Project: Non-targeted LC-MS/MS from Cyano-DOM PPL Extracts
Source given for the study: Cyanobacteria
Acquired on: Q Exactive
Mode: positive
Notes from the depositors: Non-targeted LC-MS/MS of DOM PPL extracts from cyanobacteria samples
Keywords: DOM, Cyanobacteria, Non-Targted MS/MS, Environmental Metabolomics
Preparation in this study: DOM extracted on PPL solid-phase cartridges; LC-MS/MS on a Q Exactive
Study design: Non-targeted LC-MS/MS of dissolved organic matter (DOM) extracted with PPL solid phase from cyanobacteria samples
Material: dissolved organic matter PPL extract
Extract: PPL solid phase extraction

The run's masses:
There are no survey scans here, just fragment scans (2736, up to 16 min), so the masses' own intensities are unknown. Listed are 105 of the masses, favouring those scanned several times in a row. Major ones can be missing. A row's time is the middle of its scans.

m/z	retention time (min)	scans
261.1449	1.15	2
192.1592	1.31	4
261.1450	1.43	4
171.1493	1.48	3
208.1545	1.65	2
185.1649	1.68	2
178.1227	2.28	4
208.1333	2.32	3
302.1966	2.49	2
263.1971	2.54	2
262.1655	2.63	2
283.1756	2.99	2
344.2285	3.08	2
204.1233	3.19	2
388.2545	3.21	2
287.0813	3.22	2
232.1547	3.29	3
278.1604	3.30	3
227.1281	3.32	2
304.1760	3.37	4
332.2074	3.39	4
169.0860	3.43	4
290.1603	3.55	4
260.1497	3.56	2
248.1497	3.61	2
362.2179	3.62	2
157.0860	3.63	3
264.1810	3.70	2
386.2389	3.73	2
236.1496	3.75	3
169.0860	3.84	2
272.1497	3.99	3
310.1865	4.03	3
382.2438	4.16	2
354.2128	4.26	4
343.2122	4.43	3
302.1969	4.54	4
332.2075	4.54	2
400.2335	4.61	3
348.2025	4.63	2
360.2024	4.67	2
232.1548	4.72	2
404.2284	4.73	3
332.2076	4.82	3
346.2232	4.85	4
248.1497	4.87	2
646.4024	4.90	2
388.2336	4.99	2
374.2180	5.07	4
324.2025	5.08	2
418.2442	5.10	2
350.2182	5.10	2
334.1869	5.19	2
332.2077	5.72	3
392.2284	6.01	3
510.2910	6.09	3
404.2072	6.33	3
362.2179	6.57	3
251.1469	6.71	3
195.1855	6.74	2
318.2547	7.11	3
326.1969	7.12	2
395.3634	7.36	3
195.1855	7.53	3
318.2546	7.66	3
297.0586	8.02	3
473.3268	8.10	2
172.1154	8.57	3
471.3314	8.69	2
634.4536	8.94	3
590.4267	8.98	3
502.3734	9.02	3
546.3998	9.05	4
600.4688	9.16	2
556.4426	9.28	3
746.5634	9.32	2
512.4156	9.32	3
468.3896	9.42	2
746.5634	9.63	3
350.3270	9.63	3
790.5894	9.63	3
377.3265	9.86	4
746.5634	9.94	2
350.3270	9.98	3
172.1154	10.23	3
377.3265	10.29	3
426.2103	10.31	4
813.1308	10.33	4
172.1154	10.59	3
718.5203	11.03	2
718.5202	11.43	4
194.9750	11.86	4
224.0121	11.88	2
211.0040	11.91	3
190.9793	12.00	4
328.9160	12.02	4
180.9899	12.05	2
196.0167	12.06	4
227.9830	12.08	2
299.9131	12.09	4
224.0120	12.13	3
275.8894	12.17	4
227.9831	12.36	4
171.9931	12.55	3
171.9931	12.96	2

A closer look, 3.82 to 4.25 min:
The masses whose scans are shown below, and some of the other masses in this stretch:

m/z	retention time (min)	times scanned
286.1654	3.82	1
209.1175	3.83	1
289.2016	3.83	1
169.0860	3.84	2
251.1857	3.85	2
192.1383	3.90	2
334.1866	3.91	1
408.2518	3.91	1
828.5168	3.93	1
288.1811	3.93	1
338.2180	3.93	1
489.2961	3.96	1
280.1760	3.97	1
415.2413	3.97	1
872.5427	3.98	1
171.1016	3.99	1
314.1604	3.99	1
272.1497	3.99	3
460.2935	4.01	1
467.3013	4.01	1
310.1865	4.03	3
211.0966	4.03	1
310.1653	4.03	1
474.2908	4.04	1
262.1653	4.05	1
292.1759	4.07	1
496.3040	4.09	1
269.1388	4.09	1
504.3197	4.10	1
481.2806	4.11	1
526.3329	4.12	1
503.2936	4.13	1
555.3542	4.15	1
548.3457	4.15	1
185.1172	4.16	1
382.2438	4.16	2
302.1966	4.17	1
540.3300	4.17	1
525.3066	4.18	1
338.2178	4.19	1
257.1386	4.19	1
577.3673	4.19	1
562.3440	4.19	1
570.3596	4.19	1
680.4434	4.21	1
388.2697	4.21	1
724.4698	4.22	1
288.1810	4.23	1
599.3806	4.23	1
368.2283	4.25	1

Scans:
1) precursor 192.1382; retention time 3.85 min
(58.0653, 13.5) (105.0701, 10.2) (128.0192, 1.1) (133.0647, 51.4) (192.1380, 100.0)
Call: Composition C12H18NO+; not identified further. (p = 0.91).
Assigned peaks:
  192.1380 C12H18NO+ (precursor)
  133.0647 C9H9O+ loss of C3H9N
  105.0701 C8H9+ loss of C4H9NO
  58.0653 C3H8N+

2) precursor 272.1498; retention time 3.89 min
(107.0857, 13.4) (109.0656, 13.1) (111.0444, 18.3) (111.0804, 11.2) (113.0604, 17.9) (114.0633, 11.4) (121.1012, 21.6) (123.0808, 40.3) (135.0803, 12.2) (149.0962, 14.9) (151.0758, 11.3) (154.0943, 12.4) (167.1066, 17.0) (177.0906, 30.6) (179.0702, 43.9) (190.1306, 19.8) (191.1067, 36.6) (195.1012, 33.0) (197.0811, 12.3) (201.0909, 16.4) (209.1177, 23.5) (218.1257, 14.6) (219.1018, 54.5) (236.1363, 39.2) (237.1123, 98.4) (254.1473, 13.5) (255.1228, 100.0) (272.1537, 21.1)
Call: Likely formula C13H18O5 ([M+NH4]+, ion C13H22NO5+). (p = 0.97).
Assigned peaks:
  255.1228 C13H19O5+ loss of NH3
  237.1123 C13H17O4+ loss of H2O + NH3
  219.1018 C13H15O3+ loss of 2 H2O + NH3
  209.1177 C12H17O3+ loss of CH5NO2
  201.0909 C13H13O2+
  197.0811 C10H13O4+ loss of C3H9NO
  195.1012 C11H15O3+ loss of C2H7NO2
  191.1067 C12H15O2+
  179.0702 C10H11O3+
  177.0906 C11H13O2+
  167.1066 C10H15O2+
  151.0758 C9H11O2+
  149.0962 C10H13O+
  135.0803 C9H11O+
  123.0808 C8H11O+
  121.1012 C9H13+
  113.0604 C6H9O2+
  111.0804 C7H11O+
  111.0444 C6H7O2+
  109.0656 C7H9O+
  107.0857 C8H11+

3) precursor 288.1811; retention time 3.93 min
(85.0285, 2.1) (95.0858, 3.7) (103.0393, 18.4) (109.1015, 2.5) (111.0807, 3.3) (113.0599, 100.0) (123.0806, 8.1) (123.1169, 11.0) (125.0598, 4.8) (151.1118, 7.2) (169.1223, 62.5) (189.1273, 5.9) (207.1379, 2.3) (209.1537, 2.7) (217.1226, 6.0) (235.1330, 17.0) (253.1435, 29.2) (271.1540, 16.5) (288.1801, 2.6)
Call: Composition C14H26NO5+; not identified further. (p = 1.00).
Assigned peaks:
  288.1801 C14H26NO5+ (precursor)
  271.1540 C14H23O5+ loss of NH3
  253.1435 C14H21O4+ loss of H2O + NH3
  235.1330 C14H19O3+ loss of 2 H2O + NH3
  217.1226 C14H17O2+
  189.1273 C13H17O+
  169.1223 C10H17O2+
  151.1118 C10H15O+
  125.0598 C7H9O2+
  123.1169 C9H15+
  123.0806 C8H11O+
  113.0599 C6H9O2+
  103.0393 C4H7O3+

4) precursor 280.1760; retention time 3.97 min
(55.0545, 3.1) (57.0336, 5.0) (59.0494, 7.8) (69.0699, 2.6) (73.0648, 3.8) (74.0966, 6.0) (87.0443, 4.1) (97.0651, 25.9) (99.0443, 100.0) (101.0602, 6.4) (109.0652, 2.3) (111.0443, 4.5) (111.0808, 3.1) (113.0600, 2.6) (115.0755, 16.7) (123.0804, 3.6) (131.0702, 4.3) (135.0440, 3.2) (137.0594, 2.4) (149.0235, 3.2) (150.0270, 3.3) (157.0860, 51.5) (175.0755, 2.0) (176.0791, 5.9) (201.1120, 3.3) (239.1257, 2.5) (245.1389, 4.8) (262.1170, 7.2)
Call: Fragments with one fitting formula: 101.0602 C5H9O2+, 74.0966 C4H12N+, 59.0494 C3H7O+. Formula candidates: C12H26NO6+ 0.20.

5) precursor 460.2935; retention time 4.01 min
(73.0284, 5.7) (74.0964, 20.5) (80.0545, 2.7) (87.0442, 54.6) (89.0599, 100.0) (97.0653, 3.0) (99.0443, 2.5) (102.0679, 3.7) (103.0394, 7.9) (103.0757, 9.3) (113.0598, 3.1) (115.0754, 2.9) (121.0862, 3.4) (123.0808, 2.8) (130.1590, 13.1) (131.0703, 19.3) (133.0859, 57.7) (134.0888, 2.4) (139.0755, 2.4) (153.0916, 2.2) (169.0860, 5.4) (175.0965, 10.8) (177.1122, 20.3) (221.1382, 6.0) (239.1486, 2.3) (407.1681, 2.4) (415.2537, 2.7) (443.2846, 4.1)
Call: Fragments with one fitting formula: 130.1590 C8H20N+, 103.0394 C4H7O3+, 89.0599 C4H9O2+, 87.0442 C4H7O2+, 74.0964 C4H12N+, 73.0284 C3H5O2+. Commonly read as 89.0599 (polyethylene glycol unit), though other structures fit. Formula candidates: C23H42NO8+ 0.17.

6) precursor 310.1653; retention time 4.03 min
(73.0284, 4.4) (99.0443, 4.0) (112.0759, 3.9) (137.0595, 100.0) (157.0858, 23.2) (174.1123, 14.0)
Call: Composition C16H24NO5+; not identified further. (p = 0.97). Class: Phenols.
Assigned peaks:
  174.1123 C8H16NO3+
  157.0858 C8H13O3+
  137.0595 C8H9O2+
  73.0284 C3H5O2+

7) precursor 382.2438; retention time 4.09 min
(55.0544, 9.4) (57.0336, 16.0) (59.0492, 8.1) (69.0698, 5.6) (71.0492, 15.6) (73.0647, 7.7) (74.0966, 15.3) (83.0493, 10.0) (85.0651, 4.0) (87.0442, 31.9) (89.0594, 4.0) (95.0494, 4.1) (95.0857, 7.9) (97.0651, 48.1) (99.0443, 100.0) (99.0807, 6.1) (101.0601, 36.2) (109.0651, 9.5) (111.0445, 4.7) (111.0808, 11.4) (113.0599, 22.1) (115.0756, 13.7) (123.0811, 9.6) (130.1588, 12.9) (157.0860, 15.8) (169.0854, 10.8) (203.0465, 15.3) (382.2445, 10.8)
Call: Likely formula C17H32O8 ([M+NH4]+, ion C17H36NO8+). (p = 0.84).
Assigned peaks:
  382.2445 C17H36NO8+ (precursor)
  169.0854 C9H13O3+
  157.0860 C8H13O3+
  123.0811 C8H11O+
  115.0756 C6H11O2+
  113.0599 C6H9O2+
  111.0808 C7H11O+
  111.0445 C6H7O2+
  109.0651 C7H9O+
  101.0601 C5H9O2+
  99.0807 C6H11O+
  99.0443 C5H7O2+
  97.0651 C6H9O+
  95.0857 C7H11+
  95.0494 C6H7O+
  89.0594 C4H9O2+
  87.0442 C4H7O2+
  85.0651 C5H9O+
  83.0493 C5H7O+
  73.0647 C4H9O+
  71.0492 C4H7O+
  69.0698 C5H9+
  59.0492 C3H7O+
  57.0336 C3H5O+
  55.0544 C4H7+

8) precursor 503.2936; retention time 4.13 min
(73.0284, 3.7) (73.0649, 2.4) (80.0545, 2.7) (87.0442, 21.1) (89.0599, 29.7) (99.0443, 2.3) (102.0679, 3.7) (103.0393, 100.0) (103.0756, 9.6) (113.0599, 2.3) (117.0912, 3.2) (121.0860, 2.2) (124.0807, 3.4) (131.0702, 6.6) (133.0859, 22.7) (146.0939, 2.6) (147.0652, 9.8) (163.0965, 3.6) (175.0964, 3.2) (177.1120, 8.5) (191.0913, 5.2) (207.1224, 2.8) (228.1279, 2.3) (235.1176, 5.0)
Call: Fragments with one fitting formula: 103.0393 C4H7O3+, 89.0599 C4H9O2+, 87.0442 C4H7O2+. Commonly read as 89.0599 (polyethylene glycol unit), though other structures fit.

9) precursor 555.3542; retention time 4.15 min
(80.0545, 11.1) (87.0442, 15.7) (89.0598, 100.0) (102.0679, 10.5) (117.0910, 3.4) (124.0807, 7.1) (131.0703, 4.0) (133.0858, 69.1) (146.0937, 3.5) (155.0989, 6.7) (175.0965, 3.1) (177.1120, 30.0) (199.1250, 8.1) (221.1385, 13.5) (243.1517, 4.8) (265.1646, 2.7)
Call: Fragments with one fitting formula: 89.0598 C4H9O2+, 87.0442 C4H7O2+. Commonly read as 89.0598 (polyethylene glycol unit), though other structures fit.

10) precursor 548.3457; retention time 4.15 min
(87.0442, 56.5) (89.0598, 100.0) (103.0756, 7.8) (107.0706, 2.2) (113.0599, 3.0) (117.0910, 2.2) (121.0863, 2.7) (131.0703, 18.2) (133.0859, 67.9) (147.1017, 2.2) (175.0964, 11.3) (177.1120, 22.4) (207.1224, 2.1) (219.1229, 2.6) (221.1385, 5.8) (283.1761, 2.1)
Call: Fragments with one fitting formula: 89.0598 C4H9O2+, 87.0442 C4H7O2+. Commonly read as 89.0598 (polyethylene glycol unit), though other structures fit. Formula candidates: C27H50NO10+ 0.30.

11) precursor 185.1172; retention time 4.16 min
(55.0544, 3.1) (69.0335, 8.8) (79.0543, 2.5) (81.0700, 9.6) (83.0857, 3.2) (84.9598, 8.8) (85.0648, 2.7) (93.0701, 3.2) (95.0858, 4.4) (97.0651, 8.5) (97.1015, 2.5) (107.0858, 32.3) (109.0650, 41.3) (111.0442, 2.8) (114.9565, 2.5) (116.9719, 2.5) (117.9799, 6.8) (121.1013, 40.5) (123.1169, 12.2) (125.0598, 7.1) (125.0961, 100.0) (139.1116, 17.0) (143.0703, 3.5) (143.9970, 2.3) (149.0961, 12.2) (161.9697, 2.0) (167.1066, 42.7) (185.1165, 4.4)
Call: Likely formula C10H16O3 ([M+H]+, ion C10H17O3+). (p = 0.74).
Assigned peaks:
  185.1165 C10H17O3+ (precursor)
  167.1066 C10H15O2+ loss of H2O
  149.0961 C10H13O+ loss of 2 H2O
  139.1116 C9H15O+ loss of CH2O2
  125.0961 C8H13O+ loss of C2H4O2
  125.0598 C7H9O2+ loss of C3H8O
  123.1169 C9H15+ loss of CH2O3
  121.1013 C9H13+ loss of CH2O2 + H2O
  109.0650 C7H9O+ loss of C3H8O2
  107.0858 C8H11+ loss of C2H6O3
  97.0651 C6H9O+ loss of C4H8O2
  95.0858 C7H11+ loss of C3H6O3
  81.0700 C6H9+
  69.0335 C4H5O+

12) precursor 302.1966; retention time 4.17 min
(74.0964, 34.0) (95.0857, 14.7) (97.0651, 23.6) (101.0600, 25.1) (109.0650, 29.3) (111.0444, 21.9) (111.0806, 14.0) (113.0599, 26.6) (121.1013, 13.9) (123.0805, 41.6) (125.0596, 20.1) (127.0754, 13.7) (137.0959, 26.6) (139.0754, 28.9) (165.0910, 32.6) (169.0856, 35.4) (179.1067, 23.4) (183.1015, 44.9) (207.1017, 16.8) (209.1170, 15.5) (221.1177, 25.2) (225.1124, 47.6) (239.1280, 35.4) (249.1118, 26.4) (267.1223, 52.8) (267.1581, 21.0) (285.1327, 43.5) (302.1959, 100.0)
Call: Best ion formula, uncertain: C15H28NO5+. (p = 0.84).
Assigned peaks:
  302.1959 C15H28NO5+ (precursor)
  267.1581 C15H23O4+ loss of H2O + NH3
  239.1280 C13H19O4+
  225.1124 C12H17O4+
  221.1177 C13H17O3+
  209.1170 C12H17O3+
  207.1017 C12H15O3+
  183.1015 C10H15O3+
  169.0856 C9H13O3+
  165.0910 C10H13O2+
  139.0754 C8H11O2+
  137.0959 C9H13O+
  127.0754 C7H11O2+
  125.0596 C7H9O2+
  123.0805 C8H11O+
  121.1013 C9H13+
  113.0599 C6H9O2+
  111.0806 C7H11O+
  111.0444 C6H7O2+
  109.0650 C7H9O+
  101.0600 C5H9O2+
  97.0651 C6H9O+
  95.0857 C7H11+

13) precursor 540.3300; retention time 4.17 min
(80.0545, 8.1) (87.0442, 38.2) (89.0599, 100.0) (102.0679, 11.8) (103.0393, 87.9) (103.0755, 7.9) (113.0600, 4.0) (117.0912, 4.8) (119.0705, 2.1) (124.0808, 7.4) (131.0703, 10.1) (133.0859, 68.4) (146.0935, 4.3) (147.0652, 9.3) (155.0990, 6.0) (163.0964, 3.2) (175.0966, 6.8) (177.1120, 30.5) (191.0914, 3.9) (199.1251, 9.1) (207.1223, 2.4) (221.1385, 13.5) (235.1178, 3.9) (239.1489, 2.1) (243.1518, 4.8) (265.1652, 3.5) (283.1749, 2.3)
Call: Fragments with one fitting formula: 103.0393 C4H7O3+, 89.0599 C4H9O2+, 87.0442 C4H7O2+. Commonly read as 89.0599 (polyethylene glycol unit), though other structures fit. Formula candidates: C25H51NO9P+ 0.39.

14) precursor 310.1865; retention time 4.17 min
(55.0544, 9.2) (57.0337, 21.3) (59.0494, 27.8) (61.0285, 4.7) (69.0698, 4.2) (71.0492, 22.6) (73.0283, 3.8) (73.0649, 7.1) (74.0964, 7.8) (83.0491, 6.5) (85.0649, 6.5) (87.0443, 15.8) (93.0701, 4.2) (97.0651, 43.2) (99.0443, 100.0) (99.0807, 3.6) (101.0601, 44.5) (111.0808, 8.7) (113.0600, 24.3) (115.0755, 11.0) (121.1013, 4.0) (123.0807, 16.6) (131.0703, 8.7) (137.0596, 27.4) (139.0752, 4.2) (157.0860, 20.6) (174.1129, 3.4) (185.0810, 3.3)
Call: Best ion formula, uncertain: C13H28NO7+. (p = 0.65).
Assigned peaks:
  157.0860 C8H13O3+
  139.0752 C8H11O2+
  137.0596 C8H9O2+
  131.0703 C6H11O3+
  123.0807 C8H11O+
  121.1013 C9H13+
  115.0755 C6H11O2+
  113.0600 C6H9O2+
  111.0808 C7H11O+
  101.0601 C5H9O2+
  99.0443 C5H7O2+
  97.0651 C6H9O+
  93.0701 C7H9+
  87.0443 C4H7O2+
  85.0649 C5H9O+
  83.0491 C5H7O+
  73.0649 C4H9O+
  71.0492 C4H7O+
  69.0698 C5H9+
  61.0285 C2H5O2+
  59.0494 C3H7O+
  57.0337 C3H5O+
  55.0544 C4H7+

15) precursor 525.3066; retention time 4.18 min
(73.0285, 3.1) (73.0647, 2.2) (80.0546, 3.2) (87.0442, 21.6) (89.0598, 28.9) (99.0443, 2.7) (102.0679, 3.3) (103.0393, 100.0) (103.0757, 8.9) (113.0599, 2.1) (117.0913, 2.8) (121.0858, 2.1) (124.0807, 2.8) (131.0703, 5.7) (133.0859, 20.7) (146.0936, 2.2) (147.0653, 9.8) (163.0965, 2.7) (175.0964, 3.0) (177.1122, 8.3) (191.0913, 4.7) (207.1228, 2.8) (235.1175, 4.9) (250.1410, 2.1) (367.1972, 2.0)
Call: Fragments with one fitting formula: 103.0393 C4H7O3+, 89.0598 C4H9O2+, 87.0442 C4H7O2+. Commonly read as 89.0598 (polyethylene glycol unit), though other structures fit. Formula candidates: C28H45O9+ 0.36.

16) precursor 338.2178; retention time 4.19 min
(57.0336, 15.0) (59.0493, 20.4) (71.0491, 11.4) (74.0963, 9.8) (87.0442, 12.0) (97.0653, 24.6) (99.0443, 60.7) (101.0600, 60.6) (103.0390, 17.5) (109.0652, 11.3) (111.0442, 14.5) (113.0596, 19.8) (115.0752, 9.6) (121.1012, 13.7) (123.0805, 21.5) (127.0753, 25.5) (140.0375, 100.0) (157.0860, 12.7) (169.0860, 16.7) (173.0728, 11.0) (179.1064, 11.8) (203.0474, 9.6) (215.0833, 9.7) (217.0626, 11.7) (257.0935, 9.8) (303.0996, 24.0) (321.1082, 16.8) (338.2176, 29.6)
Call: Fragments with one fitting formula: 121.1012 C9H13+, 103.0390 C4H7O3+, 97.0653 C6H9O+, 87.0442 C4H7O2+, 74.0963 C4H12N+, 59.0493 C3H7O+, 57.0336 C3H5O+.

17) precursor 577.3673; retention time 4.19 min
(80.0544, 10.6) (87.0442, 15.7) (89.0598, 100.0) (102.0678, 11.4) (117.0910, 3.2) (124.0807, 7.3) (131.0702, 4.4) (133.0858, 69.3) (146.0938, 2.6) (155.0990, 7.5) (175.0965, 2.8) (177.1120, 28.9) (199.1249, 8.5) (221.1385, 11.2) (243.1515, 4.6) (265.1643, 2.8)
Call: Fragments with one fitting formula: 89.0598 C4H9O2+, 87.0442 C4H7O2+. Commonly read as 89.0598 (polyethylene glycol unit), though other structures fit.

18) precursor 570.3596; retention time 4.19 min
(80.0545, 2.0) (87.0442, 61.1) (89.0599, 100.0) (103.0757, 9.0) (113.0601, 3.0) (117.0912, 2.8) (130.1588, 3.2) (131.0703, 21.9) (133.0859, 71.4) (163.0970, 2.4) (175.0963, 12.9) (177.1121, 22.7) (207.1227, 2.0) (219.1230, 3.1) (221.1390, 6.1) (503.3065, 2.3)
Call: Fragments with one fitting formula: 89.0599 C4H9O2+, 87.0442 C4H7O2+. Commonly read as 89.0599 (polyethylene glycol unit), though other structures fit. Formula candidates: C30H53NO7P+ 0.11.

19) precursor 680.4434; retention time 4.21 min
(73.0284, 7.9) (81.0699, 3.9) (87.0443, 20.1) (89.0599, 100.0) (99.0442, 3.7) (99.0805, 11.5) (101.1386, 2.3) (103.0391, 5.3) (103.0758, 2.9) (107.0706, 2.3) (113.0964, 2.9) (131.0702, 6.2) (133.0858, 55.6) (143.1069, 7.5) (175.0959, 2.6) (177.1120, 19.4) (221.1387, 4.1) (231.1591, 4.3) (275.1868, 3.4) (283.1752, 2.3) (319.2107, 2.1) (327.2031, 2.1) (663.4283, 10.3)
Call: [M+NH4]+ of C30H62O15; a weak lead is OCCOCCOCCOCCOCCOCCOCCCCOCCOCCOCCOCCOCCOCCOCCO or something close to it. (p = 0.52).
Assigned peaks:
  231.1591 C12H23O4+
  221.1387 C10H21O5+
  177.1120 C8H17O4+
  143.1069 C8H15O2+
  131.0702 C6H11O3+
  103.0391 C4H7O3+
  99.0805 C6H11O+
  89.0599 C4H9O2+
  87.0443 C4H7O2+
  73.0284 C3H5O2+

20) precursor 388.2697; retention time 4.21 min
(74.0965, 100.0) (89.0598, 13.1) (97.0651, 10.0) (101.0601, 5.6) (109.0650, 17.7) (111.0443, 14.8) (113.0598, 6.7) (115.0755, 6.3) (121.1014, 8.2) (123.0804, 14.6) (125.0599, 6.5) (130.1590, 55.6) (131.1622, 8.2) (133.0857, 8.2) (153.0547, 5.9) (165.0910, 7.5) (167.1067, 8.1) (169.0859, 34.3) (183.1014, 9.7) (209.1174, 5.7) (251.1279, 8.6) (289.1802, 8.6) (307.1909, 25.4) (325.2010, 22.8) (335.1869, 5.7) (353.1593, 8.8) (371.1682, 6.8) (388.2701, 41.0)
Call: Best ion formula, uncertain: C20H38NO6+. A better scan would help confirm this. (p = 0.81).
Assigned peaks:
  388.2701 C20H38NO6+ (precursor)
  325.2010 C18H29O5+
  307.1909 C18H27O4+
  289.1802 C18H25O3+
  209.1174 C12H17O3+
  183.1014 C10H15O3+
  169.0859 C9H13O3+
  167.1067 C10H15O2+
  165.0910 C10H13O2+
  153.0547 C8H9O3+
  125.0599 C7H9O2+
  123.0804 C8H11O+
  121.1014 C9H13+
  115.0755 C6H11O2+
  113.0598 C6H9O2+
  111.0443 C6H7O2+
  109.0650 C7H9O+
  101.0601 C5H9O2+
  97.0651 C6H9O+
  89.0598 C4H9O2+

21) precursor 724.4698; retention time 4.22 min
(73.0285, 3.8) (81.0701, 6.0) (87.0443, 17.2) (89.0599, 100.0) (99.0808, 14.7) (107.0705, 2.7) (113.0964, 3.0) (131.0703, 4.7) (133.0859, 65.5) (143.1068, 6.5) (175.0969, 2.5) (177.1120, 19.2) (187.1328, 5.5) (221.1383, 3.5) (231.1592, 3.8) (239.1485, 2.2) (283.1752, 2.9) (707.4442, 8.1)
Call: Best ion formula, uncertain: C32H70NO16+. (p = 0.59).
Assigned peaks:
  707.4442 C32H67O16+ loss of NH3
  187.1328 C10H19O3+
  177.1120 C8H17O4+
  143.1068 C8H15O2+
  131.0703 C6H11O3+
  99.0808 C6H11O+
  89.0599 C4H9O2+
  87.0443 C4H7O2+
  81.0701 C6H9+
Ranked candidates for C32H66O16 [M+NH4]+:
  OCCOCCOCCOCCOCCOCCOCCOCCCCOCCOCCOCCOCCOCCOCCOCCO (in silico): 11%
  CCOCCOCCOCCOCCOCCOCCOCCOCCOCCOCCOCCOCCOCCOCCOCCO: 4%
  none of these: 85%

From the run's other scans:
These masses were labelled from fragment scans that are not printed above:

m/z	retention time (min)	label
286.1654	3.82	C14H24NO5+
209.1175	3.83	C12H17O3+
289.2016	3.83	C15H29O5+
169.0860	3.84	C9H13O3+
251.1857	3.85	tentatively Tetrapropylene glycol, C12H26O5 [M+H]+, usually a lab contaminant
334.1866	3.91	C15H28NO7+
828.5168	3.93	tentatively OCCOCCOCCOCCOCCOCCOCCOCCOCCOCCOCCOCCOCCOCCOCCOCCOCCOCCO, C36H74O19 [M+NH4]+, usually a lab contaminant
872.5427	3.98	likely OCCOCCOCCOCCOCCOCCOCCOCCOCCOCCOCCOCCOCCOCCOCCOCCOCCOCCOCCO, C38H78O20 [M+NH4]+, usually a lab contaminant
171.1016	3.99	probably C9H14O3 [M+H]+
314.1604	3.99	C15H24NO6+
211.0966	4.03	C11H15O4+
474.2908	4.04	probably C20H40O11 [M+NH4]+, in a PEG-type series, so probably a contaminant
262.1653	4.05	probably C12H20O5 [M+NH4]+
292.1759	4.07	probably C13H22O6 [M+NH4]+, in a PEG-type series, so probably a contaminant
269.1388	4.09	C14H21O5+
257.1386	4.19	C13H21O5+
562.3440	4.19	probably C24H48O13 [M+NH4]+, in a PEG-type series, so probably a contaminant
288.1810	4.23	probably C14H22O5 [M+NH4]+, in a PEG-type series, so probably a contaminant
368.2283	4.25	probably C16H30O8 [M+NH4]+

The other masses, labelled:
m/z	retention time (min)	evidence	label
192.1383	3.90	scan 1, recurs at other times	C12H18NO+ (perhaps background, or a peak's tail)
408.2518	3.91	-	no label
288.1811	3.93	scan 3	C14H26NO5+, in a PEG-type series, so probably a contaminant
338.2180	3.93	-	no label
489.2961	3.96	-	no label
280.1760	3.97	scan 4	no label
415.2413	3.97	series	probably a PEG-type polymer or detergent, one of a series with steps of C2H4O
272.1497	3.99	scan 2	probably C13H18O5 [M+NH4]+
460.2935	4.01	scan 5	no label
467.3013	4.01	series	probably a PEG-type polymer or detergent, one of a series with steps of C2H4O
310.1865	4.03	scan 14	tentatively C13H28NO7+
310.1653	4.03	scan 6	C16H24NO5+
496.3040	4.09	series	probably a PEG-type polymer or detergent, one of a series with steps of C2H4O
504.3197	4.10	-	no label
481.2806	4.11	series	probably a PEG-type polymer or detergent, one of a series with steps of C2H4O
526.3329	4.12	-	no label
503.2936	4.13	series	probably a PEG-type polymer or detergent, one of a series with steps of C2H4O
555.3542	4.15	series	probably a PEG-type polymer or detergent, one of a series with steps of C2H4O
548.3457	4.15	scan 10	no label
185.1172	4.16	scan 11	probably C10H16O3 [M+H]+
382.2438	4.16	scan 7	probably C17H32O8 [M+NH4]+
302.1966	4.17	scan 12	tentatively C15H28NO5+
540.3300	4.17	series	probably a PEG-type polymer or detergent, one of a series with steps of C2H4O
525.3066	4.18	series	probably a PEG-type polymer or detergent, one of a series with steps of C2H4O
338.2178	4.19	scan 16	no label
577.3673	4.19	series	probably a PEG-type polymer or detergent, one of a series with steps of C2H4O
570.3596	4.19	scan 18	no label
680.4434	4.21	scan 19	tentatively OCCOCCOCCOCCOCCOCCOCCCCOCCOCCOCCOCCOCCOCCOCCO or an isomer, C30H62O15 [M+NH4]+, usually a lab contaminant
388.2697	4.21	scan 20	tentatively C20H38NO6+
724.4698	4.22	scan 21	tentatively C32H70NO16+
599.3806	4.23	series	probably a PEG-type polymer or detergent, one of a series with steps of C2H4O